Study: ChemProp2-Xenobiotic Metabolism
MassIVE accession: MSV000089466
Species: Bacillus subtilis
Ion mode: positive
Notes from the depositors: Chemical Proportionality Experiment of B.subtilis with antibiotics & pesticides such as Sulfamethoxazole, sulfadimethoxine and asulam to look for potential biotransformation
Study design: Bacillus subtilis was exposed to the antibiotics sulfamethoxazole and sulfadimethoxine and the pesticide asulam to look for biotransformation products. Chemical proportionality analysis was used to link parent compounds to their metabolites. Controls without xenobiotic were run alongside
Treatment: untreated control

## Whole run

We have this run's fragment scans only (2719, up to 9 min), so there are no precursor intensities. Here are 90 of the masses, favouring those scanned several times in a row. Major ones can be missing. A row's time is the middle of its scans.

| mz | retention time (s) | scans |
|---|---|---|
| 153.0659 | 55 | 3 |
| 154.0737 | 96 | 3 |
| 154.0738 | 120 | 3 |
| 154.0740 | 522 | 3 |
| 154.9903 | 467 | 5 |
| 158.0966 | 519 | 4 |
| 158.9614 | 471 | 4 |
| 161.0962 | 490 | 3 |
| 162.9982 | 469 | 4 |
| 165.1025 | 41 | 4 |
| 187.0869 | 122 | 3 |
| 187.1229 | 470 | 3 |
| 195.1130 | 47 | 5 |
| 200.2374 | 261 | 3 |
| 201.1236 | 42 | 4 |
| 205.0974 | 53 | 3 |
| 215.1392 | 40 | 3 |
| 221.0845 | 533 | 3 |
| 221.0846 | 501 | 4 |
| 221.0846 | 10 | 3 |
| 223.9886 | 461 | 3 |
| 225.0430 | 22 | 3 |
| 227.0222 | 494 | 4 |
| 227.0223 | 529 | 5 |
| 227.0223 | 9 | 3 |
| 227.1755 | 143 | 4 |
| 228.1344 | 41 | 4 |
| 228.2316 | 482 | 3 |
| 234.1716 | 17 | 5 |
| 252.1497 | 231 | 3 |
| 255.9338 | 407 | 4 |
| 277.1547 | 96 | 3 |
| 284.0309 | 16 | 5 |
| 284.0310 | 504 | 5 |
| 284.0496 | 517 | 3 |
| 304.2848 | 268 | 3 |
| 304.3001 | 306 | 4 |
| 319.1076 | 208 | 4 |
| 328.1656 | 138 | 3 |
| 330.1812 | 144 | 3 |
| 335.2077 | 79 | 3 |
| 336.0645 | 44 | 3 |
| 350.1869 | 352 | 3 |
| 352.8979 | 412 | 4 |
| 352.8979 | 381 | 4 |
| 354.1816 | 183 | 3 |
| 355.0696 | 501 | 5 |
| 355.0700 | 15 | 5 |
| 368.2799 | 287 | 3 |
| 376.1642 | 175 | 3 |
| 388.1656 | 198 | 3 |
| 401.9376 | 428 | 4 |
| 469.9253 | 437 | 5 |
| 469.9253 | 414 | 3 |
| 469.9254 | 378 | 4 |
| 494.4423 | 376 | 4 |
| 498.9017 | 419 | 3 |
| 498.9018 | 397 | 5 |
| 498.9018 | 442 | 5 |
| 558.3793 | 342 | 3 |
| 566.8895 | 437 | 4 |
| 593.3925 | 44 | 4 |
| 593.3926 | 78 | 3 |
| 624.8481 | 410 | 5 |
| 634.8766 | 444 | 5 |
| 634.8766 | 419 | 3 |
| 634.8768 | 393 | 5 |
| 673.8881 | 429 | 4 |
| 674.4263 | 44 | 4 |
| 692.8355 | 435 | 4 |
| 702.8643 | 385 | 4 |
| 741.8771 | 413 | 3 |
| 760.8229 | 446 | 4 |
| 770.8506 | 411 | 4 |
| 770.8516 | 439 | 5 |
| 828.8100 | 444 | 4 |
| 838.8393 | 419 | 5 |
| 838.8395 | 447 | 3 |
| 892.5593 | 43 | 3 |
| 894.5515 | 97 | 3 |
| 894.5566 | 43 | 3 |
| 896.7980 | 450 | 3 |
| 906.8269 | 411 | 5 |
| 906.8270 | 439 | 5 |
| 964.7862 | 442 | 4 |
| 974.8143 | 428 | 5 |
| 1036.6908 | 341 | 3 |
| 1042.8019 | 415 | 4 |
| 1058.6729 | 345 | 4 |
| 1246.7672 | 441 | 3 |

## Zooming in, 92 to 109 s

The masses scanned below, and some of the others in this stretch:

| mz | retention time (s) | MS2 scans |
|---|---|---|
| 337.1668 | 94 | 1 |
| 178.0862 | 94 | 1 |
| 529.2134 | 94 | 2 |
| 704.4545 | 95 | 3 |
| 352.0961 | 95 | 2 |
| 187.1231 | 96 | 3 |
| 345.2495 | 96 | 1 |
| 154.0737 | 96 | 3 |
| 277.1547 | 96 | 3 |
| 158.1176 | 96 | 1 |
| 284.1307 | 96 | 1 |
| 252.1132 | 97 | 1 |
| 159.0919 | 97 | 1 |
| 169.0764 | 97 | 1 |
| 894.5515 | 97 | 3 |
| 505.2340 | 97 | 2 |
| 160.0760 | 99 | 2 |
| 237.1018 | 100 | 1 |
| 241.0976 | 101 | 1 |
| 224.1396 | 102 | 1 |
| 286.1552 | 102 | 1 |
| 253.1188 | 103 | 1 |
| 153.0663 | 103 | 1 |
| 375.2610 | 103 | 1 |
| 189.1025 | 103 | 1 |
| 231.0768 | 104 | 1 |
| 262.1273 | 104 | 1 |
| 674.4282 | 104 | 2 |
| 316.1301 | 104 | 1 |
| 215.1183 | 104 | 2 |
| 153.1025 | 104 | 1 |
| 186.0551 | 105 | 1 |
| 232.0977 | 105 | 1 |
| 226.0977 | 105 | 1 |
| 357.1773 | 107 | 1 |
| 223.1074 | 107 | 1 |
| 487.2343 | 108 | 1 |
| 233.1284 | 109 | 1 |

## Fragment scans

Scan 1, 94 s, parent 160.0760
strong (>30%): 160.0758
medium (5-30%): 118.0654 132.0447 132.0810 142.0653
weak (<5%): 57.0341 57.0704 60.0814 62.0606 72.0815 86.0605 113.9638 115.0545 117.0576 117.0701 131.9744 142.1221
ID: Ion formula C10H10NO+; adduct and structure open.
Peaks: 160.0758: precursor; 142.0653: C10H8N+ loss of H2O; 132.0810: C9H10N+ loss of CO; 132.0447: C8H6NO+ loss of C2H4; 118.0654: C8H8N+ loss of C2H2O; 115.0545: C9H7+ loss of CH3NO; 57.0341: C3H5O+ loss of C7H5N

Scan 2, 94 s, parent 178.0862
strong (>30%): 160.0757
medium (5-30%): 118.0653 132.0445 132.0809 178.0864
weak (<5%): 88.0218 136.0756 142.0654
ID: Likely formula C10H11NO2 ([M+H]+, ion C10H12NO2+).
Peaks: 178.0864: precursor; 160.0757: C10H10NO+ loss of H2O; 132.0809: C9H10N+ loss of CH2O2; 132.0445: C8H6NO+ loss of C2H6O; 118.0653: C8H8N+ loss of C2H4O2
Chance of each structure for C10H11NO2 [M+H]+: 3-(2-hydroxyethyl)-1,3-dihydroindol-2-one, O=C1Nc2ccccc2C1CCO: 9%; 3-hydroxy-1,3,4,5-tetrahydro-1-benzazepin-2-one, O=C1Nc2ccccc2CCC1O: 8%; 3a-Hydroxyfuroindoline, OC12CCOC1Nc1ccccc12: 4%; CC1c2ccccc2NC(=O)C1O (in silico): 3%; not listed: 76%

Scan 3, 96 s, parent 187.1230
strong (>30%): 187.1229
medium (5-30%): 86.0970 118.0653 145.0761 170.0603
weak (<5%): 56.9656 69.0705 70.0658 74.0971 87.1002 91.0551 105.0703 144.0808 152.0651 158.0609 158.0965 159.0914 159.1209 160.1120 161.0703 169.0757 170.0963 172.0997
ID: Ion formula C12H15N2+; adduct and structure open.
Peaks: 187.1229: precursor; 172.0997: C11H12N2+•; 170.0963: C12H12N+ loss of NH3; 160.1120: C11H14N+ loss of HCN; 159.0914: C10H11N2+ loss of C2H4; 158.0965: C11H12N+ loss of CH3N; 145.0761: C9H9N2+ loss of C3H6; 144.0808: C10H10N+ loss of C2H5N; 118.0653: C8H8N+ loss of C4H7N; 105.0703: C8H9+ loss of C4H6N2; 91.0551: C7H7+ loss of C5H8N2; 70.0658: C4H8N+ loss of C8H7N; 69.0705: C5H9+ loss of C7H6N2

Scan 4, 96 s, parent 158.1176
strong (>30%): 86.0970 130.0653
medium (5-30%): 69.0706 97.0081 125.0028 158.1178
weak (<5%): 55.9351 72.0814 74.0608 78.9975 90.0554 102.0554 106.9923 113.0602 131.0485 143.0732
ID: Likely formula C8H15NO2 ([M+H]+, ion C8H16NO2+).
Peaks: 158.1178: precursor; 86.0970: C5H12N+ loss of C3H4O2; 69.0706: C5H9+ loss of C3H7NO2

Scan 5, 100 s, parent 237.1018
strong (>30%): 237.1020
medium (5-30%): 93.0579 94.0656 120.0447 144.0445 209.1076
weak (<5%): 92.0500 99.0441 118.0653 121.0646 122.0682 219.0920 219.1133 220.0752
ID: Likely formula C15H12N2O ([M+H]+, ion C15H13N2O+).
Peaks: 237.1020: precursor; 209.1076: C14H13N2+ loss of CO; 144.0445: C9H6NO+ loss of C6H7N; 121.0646: C8H9O+ loss of C7H4N2; 120.0447: C7H6NO+ loss of C8H7N; 94.0656: C6H8N+ loss of C9H5NO; 93.0579: C6H7N+•; 92.0500: C6H6N+ loss of C9H7NO
Chance of each structure for C15H12N2O [M+H]+: 1-(1H-indol-3-yl)-2-pyridin-3-ylethanone, O=C(Cc1cccnc1)c1c[nH]c2ccccc12: 14%; 1-(1H-indol-2-yl)-2-pyridin-3-ylethanone, O=C(Cc1cccnc1)c1cc2ccccc2[nH]1: 4%; not listed: 82%

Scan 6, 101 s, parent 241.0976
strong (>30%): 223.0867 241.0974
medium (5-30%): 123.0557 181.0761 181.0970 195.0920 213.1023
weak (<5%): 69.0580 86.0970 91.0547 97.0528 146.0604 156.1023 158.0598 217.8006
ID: Ion formula C14H13N2O2+; adduct and structure open.
Peaks: 241.0974: precursor; 223.0867: C14H11N2O+ loss of H2O; 213.1023: C13H13N2O+ loss of CO; 195.0920: C13H11N2+ loss of CH2O2; 181.0761: C12H9N2+ loss of C2H4O2; 123.0557: C6H7N2O+ loss of C8H6O

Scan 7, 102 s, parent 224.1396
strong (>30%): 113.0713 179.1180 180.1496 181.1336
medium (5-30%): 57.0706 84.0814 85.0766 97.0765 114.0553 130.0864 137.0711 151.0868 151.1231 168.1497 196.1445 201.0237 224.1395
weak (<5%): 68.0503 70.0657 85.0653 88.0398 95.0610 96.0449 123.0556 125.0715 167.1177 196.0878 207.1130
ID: Ion formula C11H18N3O2+; adduct and structure open.
Peaks: 224.1395: precursor; 196.1445: C10H18N3O+ loss of CO; 181.1336: C10H17N2O+ loss of HNCO; 180.1496: C10H18N3+ loss of CO2; 179.1180: C10H15N2O+ loss of CH3NO; 168.1497: C9H18N3+ loss of C2O2; 167.1177: C9H15N2O+ loss of C2H3NO; 151.1231: C9H15N2+ loss of C2H3NO2; 151.0868: C8H11N2O+ loss of C3H7NO; 137.0711: C7H9N2O+ loss of C4H9NO; 130.0864: C6H12NO2+ loss of C5H6N2; 114.0553: C5H8NO2+ loss of C6H10N2; 113.0713: C5H9N2O+ loss of C6H9NO; 97.0765: C5H9N2+ loss of C6H9NO2; 85.0766: C4H9N2+ loss of C7H9NO2; 84.0814: C5H10N+ loss of C6H8N2O2; 57.0706: C4H9+ loss of C7H9N3O2

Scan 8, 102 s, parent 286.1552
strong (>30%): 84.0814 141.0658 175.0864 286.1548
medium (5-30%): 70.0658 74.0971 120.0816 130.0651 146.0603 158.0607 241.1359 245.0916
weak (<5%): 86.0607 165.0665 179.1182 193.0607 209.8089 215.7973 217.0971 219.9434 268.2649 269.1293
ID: Likely formula C16H19N3O2 ([M+H]+, ion C16H20N3O2+).
Peaks: 286.1548: precursor; 269.1293: C16H17N2O2+ loss of NH3; 217.0971: C12H13N2O2+ loss of C4H7N; 179.1182: C10H15N2O+ loss of C6H5NO; 175.0864: C10H11N2O+ loss of C6H9NO; 158.0607: C10H8NO+ loss of C6H12N2O; 146.0603: C9H8NO+ loss of C7H12N2O; 141.0658: C6H9N2O2+ loss of C10H11N; 130.0651: C9H8N+ loss of C7H12N2O2; 120.0816: C8H10N+ loss of C8H10N2O2; 86.0607: C4H8NO+; 84.0814: C5H10N+; 74.0971: C4H12N+; 70.0658: C4H8N+
Chance of each structure for C16H19N3O2 [M+H]+: NC1(C(=O)NCc2cc(=O)[nH]c3ccccc23)CCCC1: 11%; N-[(2-oxo-1H-quinolin-4-yl)methyl]piperidine-2-carboxamide, O=C(NCc1cc(=O)[nH]c2ccccc12)C1CCCCN1: 5%; not listed: 84%

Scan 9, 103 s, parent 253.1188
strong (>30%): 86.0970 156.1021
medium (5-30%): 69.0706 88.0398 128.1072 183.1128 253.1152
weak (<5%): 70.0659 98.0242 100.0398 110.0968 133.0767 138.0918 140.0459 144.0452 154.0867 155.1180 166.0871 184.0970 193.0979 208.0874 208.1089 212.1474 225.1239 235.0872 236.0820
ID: Ion formula C12H17N2O4+; adduct and structure open.
Peaks: 183.1128: C9H15N2O2+ loss of C3H2O2; 156.1021: C8H14NO2+ loss of C4H3NO2; 128.1072: C7H14NO+ loss of C5H3NO3; 88.0398: C3H6NO2+ loss of C9H11NO2; 86.0970: C5H12N+ loss of C7H5NO4; 69.0706: C5H9+ loss of C7H8N2O4

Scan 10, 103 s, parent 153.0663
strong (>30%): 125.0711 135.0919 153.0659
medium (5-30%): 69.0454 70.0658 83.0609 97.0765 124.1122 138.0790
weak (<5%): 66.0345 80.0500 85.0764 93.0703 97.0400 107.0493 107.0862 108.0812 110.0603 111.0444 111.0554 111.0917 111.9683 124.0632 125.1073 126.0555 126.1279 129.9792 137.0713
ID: Ion formula C7H9N2O2+; adduct and structure open.
Peaks: 153.0659: precursor; 126.0555: C6H8NO2+ loss of HCN; 125.0711: C6H9N2O+ loss of CO; 111.0554: C5H7N2O+ loss of C2H2O; 111.0444: C6H7O2+ loss of CH2N2; 110.0603: C6H8NO+ loss of HNCO; 97.0765: C5H9N2+ loss of C2O2; 97.0400: C4H5N2O+ loss of C3H4O; 83.0609: C4H7N2+ loss of C3H2O2; 80.0500: C5H6N+ loss of C2H3NO2; 70.0658: C4H8N+ loss of C3HNO2; 69.0454: C3H5N2+ loss of C4H4O2; 66.0345: C4H4N+ loss of C3H5NO2

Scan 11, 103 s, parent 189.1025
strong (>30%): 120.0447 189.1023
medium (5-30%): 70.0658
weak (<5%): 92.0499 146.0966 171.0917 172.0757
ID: Likely formula C11H12N2O ([M+H]+, ion C11H13N2O+).
Peaks: 189.1023: precursor; 146.0966: C10H12N+ loss of HNCO; 120.0447: C7H6NO+ loss of C4H7N; 70.0658: C4H8N+ loss of C7H5NO
Chance of each structure for C11H12N2O [M+H]+: 1,2,3,9-tetrahydropyrrolo[2,1-b]quinazolin-9-ol, OC1c2ccccc2N=C2CCCN21: 49%; 2-propan-2-yl-3H-quinazolin-4-one, CC(C)c1nc2ccccc2c(=O)[nH]1: 6%; not listed: 45%

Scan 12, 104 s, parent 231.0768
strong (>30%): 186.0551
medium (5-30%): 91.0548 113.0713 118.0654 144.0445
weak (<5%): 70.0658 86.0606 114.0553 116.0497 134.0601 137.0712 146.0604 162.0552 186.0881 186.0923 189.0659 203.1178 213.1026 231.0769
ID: Likely formula C12H10N2O3 ([M+H]+, ion C12H11N2O3+).
Peaks: 231.0769: precursor; 186.0551: C11H8NO2+ loss of CH3NO; 144.0445: C9H6NO+ loss of C3H5NO2; 118.0654: C8H8N+ loss of C4H3NO3; 91.0548: C7H7+ loss of C5H4N2O3

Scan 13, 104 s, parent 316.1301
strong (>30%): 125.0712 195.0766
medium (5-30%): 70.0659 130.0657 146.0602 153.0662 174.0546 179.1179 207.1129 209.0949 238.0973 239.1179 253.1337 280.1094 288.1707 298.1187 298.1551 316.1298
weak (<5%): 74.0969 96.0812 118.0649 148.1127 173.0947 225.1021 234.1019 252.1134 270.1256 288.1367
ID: Likely formula C16H17N3O4 ([M+H]+, ion C16H18N3O4+).
Peaks: 316.1298: precursor; 298.1187: C16H16N3O3+ loss of H2O; 280.1094: C16H14N3O2+ loss of 2 H2O; 252.1134: C15H14N3O+ loss of CH2O2 + H2O; 239.1179: C15H15N2O+ loss of CH3NO3; 238.0973: C14H12N3O+ loss of C2H6O3; 207.1129: C11H15N2O2+ loss of C5H3NO2; 195.0766: C9H11N2O3+ loss of C7H7NO; 179.1179: C10H15N2O+ loss of C6H3NO3; 174.0546: C10H8NO2+ loss of C6H10N2O2; 153.0662: C7H9N2O2+ loss of C9H9NO2; 148.1127: C10H14N+ loss of C6H4N2O4; 146.0602: C9H8NO+ loss of C7H10N2O3; 130.0657: C9H8N+ loss of C7H10N2O4; 125.0712: C6H9N2O+ loss of C10H9NO3; 96.0812: C6H10N+; 74.0969: C4H12N+; 70.0659: C4H8N+
Chance of each structure for C16H17N3O4 [M+H]+: Asperochramide D, O=C1NC(CC2(O)C(=O)Nc3ccccc32)C(=O)N2CCCC12: 9%; Maremycin D2, C=C1NC(=O)C(C(C)C2(O)C(=O)N(C)c3ccccc32)NC1=O: 3%; not listed: 88%

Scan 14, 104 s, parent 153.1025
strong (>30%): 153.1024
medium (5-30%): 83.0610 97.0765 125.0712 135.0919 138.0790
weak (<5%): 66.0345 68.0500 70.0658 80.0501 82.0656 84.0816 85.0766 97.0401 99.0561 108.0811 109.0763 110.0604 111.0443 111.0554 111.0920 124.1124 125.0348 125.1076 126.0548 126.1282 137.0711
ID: Ion formula C8H13N2O+; adduct and structure open.
Peaks: 153.1024: precursor; 138.0790: C7H10N2O+•; 137.0711: C7H9N2O+ loss of CH4; 135.0919: C8H11N2+ loss of H2O; 125.1076: C7H13N2+ loss of CO; 125.0712: C6H9N2O+ loss of C2H4; 111.0554: C5H7N2O+ loss of C3H6; 110.0604: C6H8NO+ loss of C2H5N; 97.0765: C5H9N2+ loss of C3H4O; 83.0610: C4H7N2+ loss of C4H6O; 70.0658: C4H8N+ loss of C4H5NO

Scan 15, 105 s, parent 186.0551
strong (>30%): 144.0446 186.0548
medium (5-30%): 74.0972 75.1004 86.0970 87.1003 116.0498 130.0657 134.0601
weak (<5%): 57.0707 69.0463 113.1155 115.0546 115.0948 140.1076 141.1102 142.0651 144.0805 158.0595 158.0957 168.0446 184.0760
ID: Ion formula C11H8NO2+; adduct and structure open.
Peaks: 186.0548: precursor; 168.0446: C11H6NO+ loss of H2O; 158.0595: C10H8NO+ loss of CO; 144.0446: C9H6NO+ loss of C2H2O; 142.0651: C10H8N+ loss of CO2; 130.0657: C9H8N+ loss of C2O2; 116.0498: C8H6N+ loss of C3H2O2; 115.0546: C9H7+ loss of C2HNO2

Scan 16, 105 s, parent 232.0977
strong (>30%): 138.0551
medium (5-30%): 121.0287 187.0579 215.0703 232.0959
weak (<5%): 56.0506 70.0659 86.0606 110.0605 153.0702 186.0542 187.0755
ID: Ion formula C13H14NO3+; adduct and structure open.
Peaks: 232.0959: precursor; 215.0703: C13H11O3+ loss of NH3; 138.0551: C7H8NO2+ loss of C6H6O; 121.0287: C7H5O2+ loss of C6H9NO; 110.0605: C6H8NO+ loss of C7H6O2
Chance of each structure for C13H13NO3 [M+H]+: O=C1NCCC=C1CC(=O)c1ccc(O)cc1: 14%; not listed: 86%

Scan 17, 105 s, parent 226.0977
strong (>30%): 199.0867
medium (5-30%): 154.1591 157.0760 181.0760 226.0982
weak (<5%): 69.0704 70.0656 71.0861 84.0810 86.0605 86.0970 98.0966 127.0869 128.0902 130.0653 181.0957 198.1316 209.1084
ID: Likely formula C13H11N3O ([M+H]+, ion C13H12N3O+).
Peaks: 226.0982: precursor; 199.0867: C12H11N2O+ loss of HCN; 181.0760: C12H9N2+ loss of CH3NO; 157.0760: C10H9N2+ loss of C3H3NO
Chance of each structure for C13H11N3O [M+H]+: 1-methyl-9H-pyrido[3,4-b]indole-3-carboxamide, Cc1nc(C(N)=O)cc2c1[nH]c1ccccc12: 41%; not listed: 59%

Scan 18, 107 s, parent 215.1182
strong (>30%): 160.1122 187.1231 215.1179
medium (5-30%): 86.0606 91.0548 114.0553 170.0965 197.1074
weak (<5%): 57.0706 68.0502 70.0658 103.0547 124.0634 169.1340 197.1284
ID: Ion formula C13H15N2O+; adduct and structure open.
Peaks: 215.1179: precursor; 197.1074: C13H13N2+ loss of H2O; 187.1231: C12H15N2+ loss of CO; 170.0965: C12H12N+ loss of CH3NO; 160.1122: C11H14N+ loss of C2HNO; 91.0548: C7H7+ loss of C6H8N2O; 86.0606: C4H8NO+ loss of C9H7N; 70.0658: C4H8N+ loss of C9H7NO

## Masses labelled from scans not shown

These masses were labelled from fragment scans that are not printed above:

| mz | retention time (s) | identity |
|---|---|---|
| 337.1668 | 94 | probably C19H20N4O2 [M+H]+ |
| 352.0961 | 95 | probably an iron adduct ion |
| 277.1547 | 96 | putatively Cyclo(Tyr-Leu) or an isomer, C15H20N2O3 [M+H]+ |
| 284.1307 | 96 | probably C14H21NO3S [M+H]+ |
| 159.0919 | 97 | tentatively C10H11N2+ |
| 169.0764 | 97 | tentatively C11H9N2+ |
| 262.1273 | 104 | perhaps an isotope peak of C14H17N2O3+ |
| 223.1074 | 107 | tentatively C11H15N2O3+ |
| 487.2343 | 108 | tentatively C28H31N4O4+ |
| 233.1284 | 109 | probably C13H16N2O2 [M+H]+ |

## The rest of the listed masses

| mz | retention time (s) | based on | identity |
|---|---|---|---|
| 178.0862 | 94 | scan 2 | probably C10H11NO2 [M+H]+ |
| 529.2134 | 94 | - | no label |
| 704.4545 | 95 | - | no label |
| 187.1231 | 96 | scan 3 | C12H15N2+ |
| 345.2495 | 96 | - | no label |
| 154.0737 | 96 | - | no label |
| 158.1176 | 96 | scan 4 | probably C8H15NO2 [M+H]+ |
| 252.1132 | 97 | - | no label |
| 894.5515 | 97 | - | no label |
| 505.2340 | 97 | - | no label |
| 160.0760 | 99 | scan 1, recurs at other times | C10H10NO+ (perhaps background, or a peak's tail) |
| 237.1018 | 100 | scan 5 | probably C15H12N2O [M+H]+ |
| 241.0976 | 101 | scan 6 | C14H13N2O2+ |
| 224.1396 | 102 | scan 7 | C11H18N3O2+ |
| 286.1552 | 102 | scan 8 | probably C16H19N3O2 [M+H]+ |
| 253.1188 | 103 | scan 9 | C12H17N2O4+ |
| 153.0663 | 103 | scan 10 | C7H9N2O2+ |
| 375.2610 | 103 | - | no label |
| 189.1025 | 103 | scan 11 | probably C11H12N2O [M+H]+ |
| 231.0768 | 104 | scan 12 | probably C12H10N2O3 [M+H]+ |
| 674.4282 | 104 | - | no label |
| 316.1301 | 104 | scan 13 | probably C16H17N3O4 [M+H]+ |
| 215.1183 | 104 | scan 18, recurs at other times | C13H15N2O+ (perhaps background, or a peak's tail) |
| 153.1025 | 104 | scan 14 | C8H13N2O+ |
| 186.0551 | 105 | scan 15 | C11H8NO2+ |
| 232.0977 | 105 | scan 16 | C13H14NO3+ |
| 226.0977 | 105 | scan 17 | probably C13H11N3O [M+H]+ |
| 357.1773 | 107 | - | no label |